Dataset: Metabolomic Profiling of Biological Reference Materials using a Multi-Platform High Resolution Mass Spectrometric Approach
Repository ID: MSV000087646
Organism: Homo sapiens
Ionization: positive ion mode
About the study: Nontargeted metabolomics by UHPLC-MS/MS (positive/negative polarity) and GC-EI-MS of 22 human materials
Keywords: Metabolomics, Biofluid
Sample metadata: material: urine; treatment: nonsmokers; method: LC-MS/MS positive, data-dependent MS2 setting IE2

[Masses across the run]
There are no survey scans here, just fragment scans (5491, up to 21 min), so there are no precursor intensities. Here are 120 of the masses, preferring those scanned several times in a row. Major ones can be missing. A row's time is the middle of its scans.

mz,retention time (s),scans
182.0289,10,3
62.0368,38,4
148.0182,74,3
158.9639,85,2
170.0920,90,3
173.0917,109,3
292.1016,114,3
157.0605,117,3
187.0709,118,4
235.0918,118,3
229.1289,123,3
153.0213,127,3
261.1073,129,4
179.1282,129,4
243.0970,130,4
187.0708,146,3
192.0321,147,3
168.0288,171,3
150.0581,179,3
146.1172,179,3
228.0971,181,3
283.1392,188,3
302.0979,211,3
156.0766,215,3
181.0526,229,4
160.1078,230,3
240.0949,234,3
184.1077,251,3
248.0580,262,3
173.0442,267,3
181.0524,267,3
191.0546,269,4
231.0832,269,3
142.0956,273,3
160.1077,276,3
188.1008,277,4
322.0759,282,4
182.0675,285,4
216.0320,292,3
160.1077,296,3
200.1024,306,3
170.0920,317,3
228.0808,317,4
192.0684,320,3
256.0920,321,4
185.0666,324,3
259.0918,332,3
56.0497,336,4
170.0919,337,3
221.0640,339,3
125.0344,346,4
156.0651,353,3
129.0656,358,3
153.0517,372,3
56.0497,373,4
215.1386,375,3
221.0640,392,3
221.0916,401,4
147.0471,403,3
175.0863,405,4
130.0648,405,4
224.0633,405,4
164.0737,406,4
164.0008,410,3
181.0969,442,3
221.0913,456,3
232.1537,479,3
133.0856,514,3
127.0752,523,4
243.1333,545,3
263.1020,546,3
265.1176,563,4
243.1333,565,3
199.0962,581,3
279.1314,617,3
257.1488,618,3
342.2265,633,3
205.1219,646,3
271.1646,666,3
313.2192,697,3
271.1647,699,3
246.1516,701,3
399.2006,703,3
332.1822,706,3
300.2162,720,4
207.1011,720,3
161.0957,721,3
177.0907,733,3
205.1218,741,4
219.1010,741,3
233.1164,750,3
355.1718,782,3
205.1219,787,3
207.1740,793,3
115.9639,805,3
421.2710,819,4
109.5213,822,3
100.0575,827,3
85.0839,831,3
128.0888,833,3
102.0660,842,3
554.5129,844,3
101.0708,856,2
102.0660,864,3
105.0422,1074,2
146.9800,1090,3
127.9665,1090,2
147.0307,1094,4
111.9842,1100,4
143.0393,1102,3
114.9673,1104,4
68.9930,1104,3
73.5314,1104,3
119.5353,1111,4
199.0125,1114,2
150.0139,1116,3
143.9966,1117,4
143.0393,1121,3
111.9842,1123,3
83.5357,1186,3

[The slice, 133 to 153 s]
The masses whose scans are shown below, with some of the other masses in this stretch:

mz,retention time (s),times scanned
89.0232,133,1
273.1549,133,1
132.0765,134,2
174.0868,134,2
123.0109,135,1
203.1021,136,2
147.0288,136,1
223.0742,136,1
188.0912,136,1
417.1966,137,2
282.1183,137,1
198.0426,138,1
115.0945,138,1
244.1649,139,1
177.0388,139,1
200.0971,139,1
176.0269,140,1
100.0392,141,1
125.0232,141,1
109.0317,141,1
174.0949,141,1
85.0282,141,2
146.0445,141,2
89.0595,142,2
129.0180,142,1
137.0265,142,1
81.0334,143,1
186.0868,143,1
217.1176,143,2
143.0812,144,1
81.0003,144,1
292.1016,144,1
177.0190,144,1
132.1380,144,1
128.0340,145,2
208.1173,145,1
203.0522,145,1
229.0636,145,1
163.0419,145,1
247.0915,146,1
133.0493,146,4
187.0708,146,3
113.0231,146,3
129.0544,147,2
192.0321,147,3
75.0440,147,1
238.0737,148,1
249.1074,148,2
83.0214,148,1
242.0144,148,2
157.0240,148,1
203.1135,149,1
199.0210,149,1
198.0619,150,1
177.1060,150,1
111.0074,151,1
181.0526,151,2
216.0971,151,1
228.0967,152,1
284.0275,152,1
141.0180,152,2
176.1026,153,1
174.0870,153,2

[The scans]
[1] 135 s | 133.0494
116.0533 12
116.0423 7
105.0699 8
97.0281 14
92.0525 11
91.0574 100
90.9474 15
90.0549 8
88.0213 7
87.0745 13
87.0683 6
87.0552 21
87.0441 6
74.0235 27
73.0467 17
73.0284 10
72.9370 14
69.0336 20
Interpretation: Tentative composition C5H9O4+. Much of the strong signal is not assigned to this ion.

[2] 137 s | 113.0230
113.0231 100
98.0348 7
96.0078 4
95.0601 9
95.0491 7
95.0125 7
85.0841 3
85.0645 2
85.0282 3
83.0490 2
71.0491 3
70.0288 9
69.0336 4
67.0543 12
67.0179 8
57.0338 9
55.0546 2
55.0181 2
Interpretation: Ion formula C5H5O3+; adduct and structure open. May be an in-source fragment.

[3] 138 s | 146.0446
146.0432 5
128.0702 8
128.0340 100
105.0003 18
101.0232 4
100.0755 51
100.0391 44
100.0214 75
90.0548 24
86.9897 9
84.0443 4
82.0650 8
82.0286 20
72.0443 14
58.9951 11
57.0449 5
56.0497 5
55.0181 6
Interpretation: Ion formula C5H8NO4+; adduct and structure open.
Structure candidates for C5H7NO4 [M+H]+, most likely first:
- 2-iminopentanedioic acid, N=C(CCC(=O)O)C(=O)O: 0.14
- none of these: 0.86
Peak assignments:
- m/z 55.0181 C3H3O+
- m/z 56.0497 C3H6N+
- m/z 72.0443 C3H6NO+
- m/z 82.0286 C4H4NO+
- m/z 84.0443 C4H6NO+
- m/z 90.0548 C3H8NO2+
- m/z 100.0391 C4H6NO2+
- m/z 128.0340 C5H6NO3+
- m/z 146.0432 C5H8NO4+ (precursor)

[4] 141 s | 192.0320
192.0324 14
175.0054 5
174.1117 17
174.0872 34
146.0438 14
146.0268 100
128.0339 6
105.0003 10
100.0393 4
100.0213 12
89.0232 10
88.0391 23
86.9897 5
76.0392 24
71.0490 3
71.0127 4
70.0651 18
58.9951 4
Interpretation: Ion C6H10NO4S+, likely [M+H]+ of C6H9NO4S; structure open. Likely class: Carboxylic acids and derivatives.
Structure candidates for C6H9NO4S [M+H]+, most likely first:
- 2-methyl-1,3-thiazolidine-2,4-dicarboxylic acid, CC1(C(=O)O)NC(C(=O)O)CS1: 0.19
- 2-(carboxymethyl)-1,3-thiazolidine-4-carboxylic acid, O=C(O)CC1NC(C(=O)O)CS1: 0.12
- thiomorpholine-3,5-dicarboxylic acid, O=C(O)C1CSCC(C(=O)O)N1: 0.05
- none of these: 0.64
Peak assignments:
- m/z 58.9951 C2H3S+
- m/z 70.0651 C4H8N+
- m/z 76.0392 C2H6NO2+
- m/z 86.9897 C3H3OS+
- m/z 88.0391 C3H6NO2+
- m/z 89.0232 C3H5O3+
- m/z 100.0213 C4H6NS+
- m/z 105.0003 C3H5O2S+
- m/z 128.0339 C5H6NO3+
- m/z 146.0268 C5H8NO2S+
- m/z 146.0438 C5H8NO4+
- m/z 175.0054 C6H7O4S+
- m/z 192.0324 C6H10NO4S+ (precursor)

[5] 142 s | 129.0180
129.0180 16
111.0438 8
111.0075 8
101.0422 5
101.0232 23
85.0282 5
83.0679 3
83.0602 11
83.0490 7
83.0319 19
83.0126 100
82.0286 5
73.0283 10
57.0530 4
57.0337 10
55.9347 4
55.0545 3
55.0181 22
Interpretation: Ion formula C5H5O4+; adduct and structure open. May be an in-source fragment.
Peak assignments:
- m/z 55.0181 C3H3O+
- m/z 57.0337 C3H5O+
- m/z 73.0283 C3H5O2+
- m/z 83.0126 C4H3O2+
- m/z 85.0282 C4H5O2+
- m/z 101.0232 C4H5O3+
- m/z 111.0075 C5H3O3+
- m/z 129.0180 C5H5O4+ (precursor)

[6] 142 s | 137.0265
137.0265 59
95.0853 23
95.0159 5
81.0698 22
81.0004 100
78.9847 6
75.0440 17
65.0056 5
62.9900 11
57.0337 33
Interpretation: Ion C4H9O3S+, likely [M+H]+ of C4H8O3S; structure open. Likely class: Sulfonyls.
Peak assignments:
- m/z 57.0337 C3H5O+
- m/z 62.9900 CH3OS+
- m/z 65.0056 CH5OS+
- m/z 75.0440 C3H7O2+
- m/z 78.9847 CH3O2S+
- m/z 81.0004 CH5O2S+
- m/z 95.0159 C2H7O2S+
- m/z 137.0265 C4H9O3S+ (precursor)

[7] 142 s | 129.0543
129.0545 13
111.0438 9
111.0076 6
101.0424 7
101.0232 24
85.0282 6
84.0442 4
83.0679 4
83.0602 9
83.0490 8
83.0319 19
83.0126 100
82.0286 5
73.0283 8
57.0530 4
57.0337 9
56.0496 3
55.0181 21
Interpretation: Ion C6H9O3+, likely [M+H]+ of C6H8O3; structure open.
Peak assignments:
- m/z 55.0181 C3H3O+
- m/z 57.0337 C3H5O+
- m/z 73.0283 C3H5O2+
- m/z 83.0126 C4H3O2+
- m/z 83.0490 C5H7O+
- m/z 85.0282 C4H5O2+
- m/z 101.0232 C4H5O3+
- m/z 111.0438 C6H7O2+
- m/z 129.0545 C6H9O3+ (precursor)

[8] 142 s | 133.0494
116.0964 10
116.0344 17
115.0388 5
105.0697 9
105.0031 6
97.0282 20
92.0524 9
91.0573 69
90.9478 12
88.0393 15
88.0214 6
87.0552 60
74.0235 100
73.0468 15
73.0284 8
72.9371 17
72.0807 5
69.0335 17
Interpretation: Tentative composition C5H9O4+. Much of the strong signal is not assigned to this ion.

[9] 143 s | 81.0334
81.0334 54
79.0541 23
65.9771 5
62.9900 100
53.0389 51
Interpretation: Tentative composition C5H5O+.

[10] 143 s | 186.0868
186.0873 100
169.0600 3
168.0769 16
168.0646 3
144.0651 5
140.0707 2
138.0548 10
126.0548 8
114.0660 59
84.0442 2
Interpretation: Ion C7H12N3O3+, likely [M+H]+ of C7H11N3O3; structure open.
Peak assignments:
- m/z 114.0660 C4H8N3O+
- m/z 126.0548 C6H8NO2+
- m/z 144.0651 C6H10NO3+
- m/z 168.0769 C7H10N3O2+
- m/z 169.0600 C7H9N2O3+
- m/z 186.0873 C7H12N3O3+ (precursor)

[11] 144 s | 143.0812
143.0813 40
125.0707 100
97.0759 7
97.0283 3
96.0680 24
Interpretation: Ion C6H11N2O2+, likely [M+H]+ of C6H10N2O2; structure open.
Structure candidates for C6H10N2O2 [M+H]+, most likely first:
- [5-(hydrazinylmethyl)furan-2-yl]methanol, NNCc1ccc(CO)o1: 0.10
- 1-(1-methylimidazol-4-yl)ethane-1,2-diol, Cn1cnc(C(O)CO)c1: 0.09
- none of these: 0.81
Peak assignments:
- m/z 97.0759 C5H9N2+
- m/z 125.0707 C6H9N2O+
- m/z 143.0813 C6H11N2O2+ (precursor)

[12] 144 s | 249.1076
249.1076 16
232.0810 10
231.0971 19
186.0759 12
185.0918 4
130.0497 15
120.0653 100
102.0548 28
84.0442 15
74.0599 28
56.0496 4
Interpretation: [M+H]+ of C9H16N2O6, probably gamma-glutamylthreonine, CC(O)C(NC(=O)CCC(N)C(=O)O)C(=O)O. Likely class: Carboxylic acids and derivatives.
Structure candidates for C9H16N2O6 [M+H]+, most likely first:
- gamma-glutamylthreonine, CC(O)C(NC(=O)CCC(N)C(=O)O)C(=O)O: 0.77
- none of these: 0.23
Peak assignments:
- m/z 74.0599 C3H8NO+
- m/z 84.0442 C4H6NO+
- m/z 102.0548 C4H8NO2+ (*CCC(N)C(=O)O)
- m/z 120.0653 C4H10NO3+ (*NC(C(=O)O)C(C)O)
- m/z 130.0497 C5H8NO3+ (*C(=O)CCC(N)C(=O)O)
- m/z 185.0918 C8H13N2O3+
- m/z 186.0759 C8H12NO4+
- m/z 231.0971 C9H15N2O5+
- m/z 232.0810 C9H14NO6+
- m/z 249.1076 C9H17N2O6+ (precursor)

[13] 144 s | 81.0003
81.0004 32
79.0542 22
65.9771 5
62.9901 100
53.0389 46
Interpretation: [M+H]+ of CH4O2S; a weak lead is methanesulfinic acid, CS(=O)O or something close to it.
Structure candidates for CH4O2S [M+H]+, most likely first:
- methanesulfinic acid, CS(=O)O: 0.41
- none of these: 0.59
Peak assignments:
- m/z 62.9901 CH3OS+
- m/z 81.0004 CH5O2S+ (precursor)

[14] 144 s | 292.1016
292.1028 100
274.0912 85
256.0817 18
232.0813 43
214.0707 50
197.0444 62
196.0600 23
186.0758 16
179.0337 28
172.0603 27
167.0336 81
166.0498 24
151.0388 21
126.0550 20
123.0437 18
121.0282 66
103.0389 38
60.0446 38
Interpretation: Ion formula C11H18NO8+; adduct and structure open. Likely class: Organooxygen compounds.
Peak assignments:
- m/z 60.0446 C2H6NO+
- m/z 103.0389 C4H7O3+
- m/z 121.0282 C7H5O2+
- m/z 123.0437 C7H7O2+
- m/z 126.0550 C6H8NO2+
- m/z 151.0388 C8H7O3+
- m/z 166.0498 C8H8NO3+
- m/z 167.0336 C8H7O4+
- m/z 172.0603 C7H10NO4+
- m/z 179.0337 C9H7O4+
- m/z 186.0758 C8H12NO4+
- m/z 196.0600 C9H10NO4+
- m/z 197.0444 C9H9O5+
- m/z 214.0707 C9H12NO5+
- m/z 232.0813 C9H14NO6+
- m/z 256.0817 C11H14NO6+
- m/z 274.0912 C11H16NO7+
- m/z 292.1028 C11H18NO8+ (precursor)

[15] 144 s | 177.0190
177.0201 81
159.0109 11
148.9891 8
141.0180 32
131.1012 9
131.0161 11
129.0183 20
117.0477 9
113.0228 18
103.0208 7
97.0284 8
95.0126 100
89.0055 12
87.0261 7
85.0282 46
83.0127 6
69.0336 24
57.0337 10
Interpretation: Tentative composition C4H10NaO4S+. This ion alone may not settle the call.

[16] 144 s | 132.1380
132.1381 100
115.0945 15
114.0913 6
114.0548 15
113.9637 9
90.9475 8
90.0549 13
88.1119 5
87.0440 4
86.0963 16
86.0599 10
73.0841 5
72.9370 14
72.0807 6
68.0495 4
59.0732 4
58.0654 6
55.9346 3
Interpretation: Ion C7H18NO+, likely [M+H]+ of C7H17NO; structure open.

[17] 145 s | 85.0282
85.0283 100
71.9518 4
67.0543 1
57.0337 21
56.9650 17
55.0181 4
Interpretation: Ion formula C4H5O2+; adduct and structure open.
Peak assignments:
- m/z 55.0181 C3H3O+
- m/z 57.0337 C3H5O+
- m/z 85.0283 C4H5O2+ (precursor)

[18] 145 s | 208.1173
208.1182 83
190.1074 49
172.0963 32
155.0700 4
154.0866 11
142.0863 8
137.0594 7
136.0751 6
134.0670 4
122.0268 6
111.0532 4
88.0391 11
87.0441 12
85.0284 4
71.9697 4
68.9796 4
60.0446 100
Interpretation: Ion C8H18NO5+, likely [M+H]+ of C8H17NO5; structure open.
Peak assignments:
- m/z 60.0446 C2H6NO+
- m/z 85.0284 C4H5O2+
- m/z 87.0441 C4H7O2+
- m/z 88.0391 C3H6NO2+
- m/z 136.0751 C8H10NO+
- m/z 137.0594 C8H9O2+
- m/z 142.0863 C7H12NO2+
- m/z 154.0866 C8H12NO2+
- m/z 155.0700 C8H11O3+
- m/z 172.0963 C8H14NO3+
- m/z 190.1074 C8H16NO4+
- m/z 208.1182 C8H18NO5+ (precursor)

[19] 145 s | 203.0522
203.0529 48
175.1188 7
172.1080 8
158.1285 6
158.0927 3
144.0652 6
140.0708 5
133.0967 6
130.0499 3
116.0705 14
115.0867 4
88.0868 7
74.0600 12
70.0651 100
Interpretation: Unknown.

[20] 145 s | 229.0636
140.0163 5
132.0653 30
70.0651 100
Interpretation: Ion C9H13N2O3S+, likely [M+H]+ of C9H12N2O3S; structure open.
Peak assignments:
- m/z 70.0651 C4H8N+
- m/z 132.0653 C5H10NO3+
- m/z 140.0163 C6H6NOS+

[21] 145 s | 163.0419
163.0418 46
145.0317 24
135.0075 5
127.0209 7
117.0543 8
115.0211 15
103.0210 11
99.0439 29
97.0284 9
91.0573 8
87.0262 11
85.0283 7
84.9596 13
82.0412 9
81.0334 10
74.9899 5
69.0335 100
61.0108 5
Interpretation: Ion formula C6H11O3S+; adduct and structure open.
Peak assignments:
- m/z 61.0108 C2H5S+
- m/z 69.0335 C4H5O+
- m/z 74.9899 C2H3OS+
- m/z 81.0334 C5H5O+
- m/z 85.0283 C4H5O2+
- m/z 87.0262 C4H7S+
- m/z 91.0573 C4H11S+
- m/z 97.0284 C5H5O2+
- m/z 99.0439 C5H7O2+
- m/z 103.0210 C4H7OS+
- m/z 115.0211 C5H7OS+
- m/z 117.0543 C5H9O3+
- m/z 127.0209 C6H7OS+
- m/z 145.0317 C6H9O2S+
- m/z 163.0418 C6H11O3S+ (precursor)

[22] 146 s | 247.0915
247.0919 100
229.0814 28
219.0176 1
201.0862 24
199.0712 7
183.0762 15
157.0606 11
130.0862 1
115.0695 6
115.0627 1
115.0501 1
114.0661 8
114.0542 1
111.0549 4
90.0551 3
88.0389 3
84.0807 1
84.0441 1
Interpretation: Ion C9H15N2O6+, likely [M+H]+ of C9H14N2O6; structure open.
Peak assignments:
- m/z 84.0441 C4H6NO+
- m/z 88.0389 C3H6NO2+
- m/z 90.0551 C3H8NO2+
- m/z 111.0549 C5H7N2O+
- m/z 114.0542 C5H8NO2+
- m/z 157.0606 C6H9N2O3+
- m/z 183.0762 C8H11N2O3+
- m/z 199.0712 C8H11N2O4+
- m/z 201.0862 C8H13N2O4+
- m/z 229.0814 C9H13N2O5+
- m/z 247.0919 C9H15N2O6+ (precursor)

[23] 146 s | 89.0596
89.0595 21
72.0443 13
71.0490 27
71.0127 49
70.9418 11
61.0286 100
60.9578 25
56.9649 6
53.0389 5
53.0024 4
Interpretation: Ion C4H9O2+, likely [M+H]+ of C4H8O2; structure open.
Structure candidates for C4H8O2 [M+H]+, most likely first:
- isobutanoate, CC(C)C(=O)O: 0.08
- Ethyl acetate, CCOC(C)=O: 0.07
- 1-hydroperoxy-1-methylcyclopropane, CC1(OO)CC1: 0.04
- 1,4-Dioxane, C1COCCO1: 0.04
- but-3-ene-2,2-diol, C=CC(C)(O)O: 0.03
- none of these: 0.74
Peak assignments:
- m/z 53.0389 C4H5+
- m/z 61.0286 C2H5O2+
- m/z 71.0490 C4H7O+
- m/z 89.0595 C4H9O2+ (precursor)

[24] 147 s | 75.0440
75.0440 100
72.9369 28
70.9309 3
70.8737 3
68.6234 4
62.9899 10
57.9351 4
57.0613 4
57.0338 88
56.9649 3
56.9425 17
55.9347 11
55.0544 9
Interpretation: Ion C3H7O2+, likely [M+H]+ of C3H6O2; structure open.
Structure candidates, most likely first:
- Hydroxyacetone, CC(=O)CO as [M+H]+: 0.35
- propionate, CCC(=O)O as [M+H]+: 0.13
- Reuterin, O=CCCO as [M+H]+: 0.07
- Glycerol, OCC(O)CO as [M+H-H2O]+: 0.04
- 2-methyloxiran-2-ol, CC1(O)CO1 as [M+H]+: 0.04
- none of these: 0.37
Peak assignments:
- m/z 57.0338 C3H5O+
- m/z 75.0440 C3H7O2+ (precursor)

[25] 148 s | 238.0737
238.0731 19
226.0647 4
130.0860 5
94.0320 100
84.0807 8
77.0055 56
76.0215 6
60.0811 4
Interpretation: Ion C8H16NO5S+, likely [M+H]+ of C8H15NO5S; structure open. A better scan would help confirm this.
Peak assignments:
- m/z 76.0215 C2H6NS+
- m/z 77.0055 C2H5OS+
- m/z 84.0807 C5H10N+
- m/z 94.0320 C2H8NOS+
- m/z 130.0860 C6H12NO2+
- m/z 238.0731 C8H16NO5S+ (precursor)

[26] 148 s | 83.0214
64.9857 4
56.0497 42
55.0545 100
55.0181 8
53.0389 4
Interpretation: Tentative composition CH4N2NaO+.

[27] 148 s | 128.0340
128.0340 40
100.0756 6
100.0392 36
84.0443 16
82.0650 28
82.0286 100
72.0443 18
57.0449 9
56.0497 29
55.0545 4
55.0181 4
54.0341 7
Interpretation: Ion formula C5H6NO3+; adduct and structure open.
Peak assignments:
- m/z 54.0341 C3H4N+
- m/z 55.0181 C3H3O+
- m/z 56.0497 C3H6N+
- m/z 72.0443 C3H6NO+
- m/z 82.0286 C4H4NO+
- m/z 84.0443 C4H6NO+
- m/z 100.0392 C4H6NO2+
- m/z 128.0340 C5H6NO3+ (precursor)

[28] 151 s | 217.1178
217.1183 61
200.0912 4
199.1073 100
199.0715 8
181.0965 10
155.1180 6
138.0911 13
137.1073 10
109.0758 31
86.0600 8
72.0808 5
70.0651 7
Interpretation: Ion C9H17N2O4+, likely [M+H]+ of C9H16N2O4; structure open.
Peak assignments:
- m/z 70.0651 C4H8N+
- m/z 72.0808 C4H10N+
- m/z 86.0600 C4H8NO+
- m/z 109.0758 C6H9N2+
- m/z 137.1073 C8H13N2+
- m/z 138.0911 C8H12NO+
- m/z 155.1180 C8H15N2O+
- m/z 181.0965 C9H13N2O2+
- m/z 199.1073 C9H15N2O3+
- m/z 217.1183 C9H17N2O4+ (precursor)

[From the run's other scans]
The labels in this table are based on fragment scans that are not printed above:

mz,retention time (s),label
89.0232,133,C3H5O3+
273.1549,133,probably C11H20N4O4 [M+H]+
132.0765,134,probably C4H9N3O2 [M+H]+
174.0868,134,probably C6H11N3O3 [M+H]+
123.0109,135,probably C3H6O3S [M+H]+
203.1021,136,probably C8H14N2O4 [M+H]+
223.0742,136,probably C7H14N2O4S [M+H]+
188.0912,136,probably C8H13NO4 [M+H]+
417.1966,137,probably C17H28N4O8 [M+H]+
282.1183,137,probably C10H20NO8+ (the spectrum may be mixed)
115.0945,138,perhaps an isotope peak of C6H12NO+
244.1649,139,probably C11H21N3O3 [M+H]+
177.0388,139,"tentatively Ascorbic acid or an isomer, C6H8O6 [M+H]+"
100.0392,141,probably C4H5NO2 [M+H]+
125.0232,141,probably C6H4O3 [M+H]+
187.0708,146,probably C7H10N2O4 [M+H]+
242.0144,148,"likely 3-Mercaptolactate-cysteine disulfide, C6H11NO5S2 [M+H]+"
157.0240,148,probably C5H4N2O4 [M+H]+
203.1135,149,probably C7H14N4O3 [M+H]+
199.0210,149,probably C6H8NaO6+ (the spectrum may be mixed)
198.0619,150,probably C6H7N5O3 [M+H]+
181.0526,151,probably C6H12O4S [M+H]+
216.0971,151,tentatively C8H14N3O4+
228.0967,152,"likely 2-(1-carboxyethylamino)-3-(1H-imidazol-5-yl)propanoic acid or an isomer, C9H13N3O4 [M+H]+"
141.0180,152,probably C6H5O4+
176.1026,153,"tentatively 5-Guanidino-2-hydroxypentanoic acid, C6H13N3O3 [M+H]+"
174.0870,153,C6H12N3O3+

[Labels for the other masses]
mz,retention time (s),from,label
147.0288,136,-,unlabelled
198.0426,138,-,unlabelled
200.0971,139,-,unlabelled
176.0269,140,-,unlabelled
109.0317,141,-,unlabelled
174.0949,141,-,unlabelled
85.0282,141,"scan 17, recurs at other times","C4H5O2+ (perhaps background, or a peak's tail)"
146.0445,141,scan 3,C5H8NO4+
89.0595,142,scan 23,probably C4H8O2 [M+H]+
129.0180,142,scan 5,C5H5O4+
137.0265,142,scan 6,probably C4H8O3S [M+H]+
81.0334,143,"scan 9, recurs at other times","tentatively C5H5O+ (perhaps background, or a peak's tail)"
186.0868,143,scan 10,probably C7H11N3O3 [M+H]+
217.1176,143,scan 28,probably C9H16N2O4 [M+H]+
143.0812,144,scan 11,probably C6H10N2O2 [M+H]+
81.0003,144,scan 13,"tentatively methanesulfinic acid or an isomer, CH4O2S [M+H]+"
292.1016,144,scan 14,C11H18NO8+
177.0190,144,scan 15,tentatively C4H10NaO4S+
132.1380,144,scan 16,probably C7H17NO [M+H]+
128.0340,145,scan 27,C5H6NO3+
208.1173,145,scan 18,probably C8H17NO5 [M+H]+
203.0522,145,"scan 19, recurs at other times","unlabelled (perhaps background, or a peak's tail)"
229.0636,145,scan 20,probably C9H12N2O3S [M+H]+
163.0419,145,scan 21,C6H11O3S+
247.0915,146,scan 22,probably C9H14N2O6 [M+H]+
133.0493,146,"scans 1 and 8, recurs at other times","tentatively C5H9O4+ (the spectrum may be mixed) (perhaps background, or a peak's tail)"
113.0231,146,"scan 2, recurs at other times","probably C5H5O3+ (perhaps background, or a peak's tail)"
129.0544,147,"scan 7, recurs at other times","probably C6H8O3 [M+H]+ (perhaps background, or a peak's tail)"
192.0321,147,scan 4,probably C6H9NO4S [M+H]+
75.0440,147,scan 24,probably C3H6O2 [M+H]+
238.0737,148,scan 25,probably C8H15NO5S [M+H]+
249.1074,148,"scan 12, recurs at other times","likely gamma-glutamylthreonine, C9H16N2O6 [M+H]+ (perhaps background, or a peak's tail)"
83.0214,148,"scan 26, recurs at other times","tentatively CH4N2NaO+ (perhaps background, or a peak's tail)"
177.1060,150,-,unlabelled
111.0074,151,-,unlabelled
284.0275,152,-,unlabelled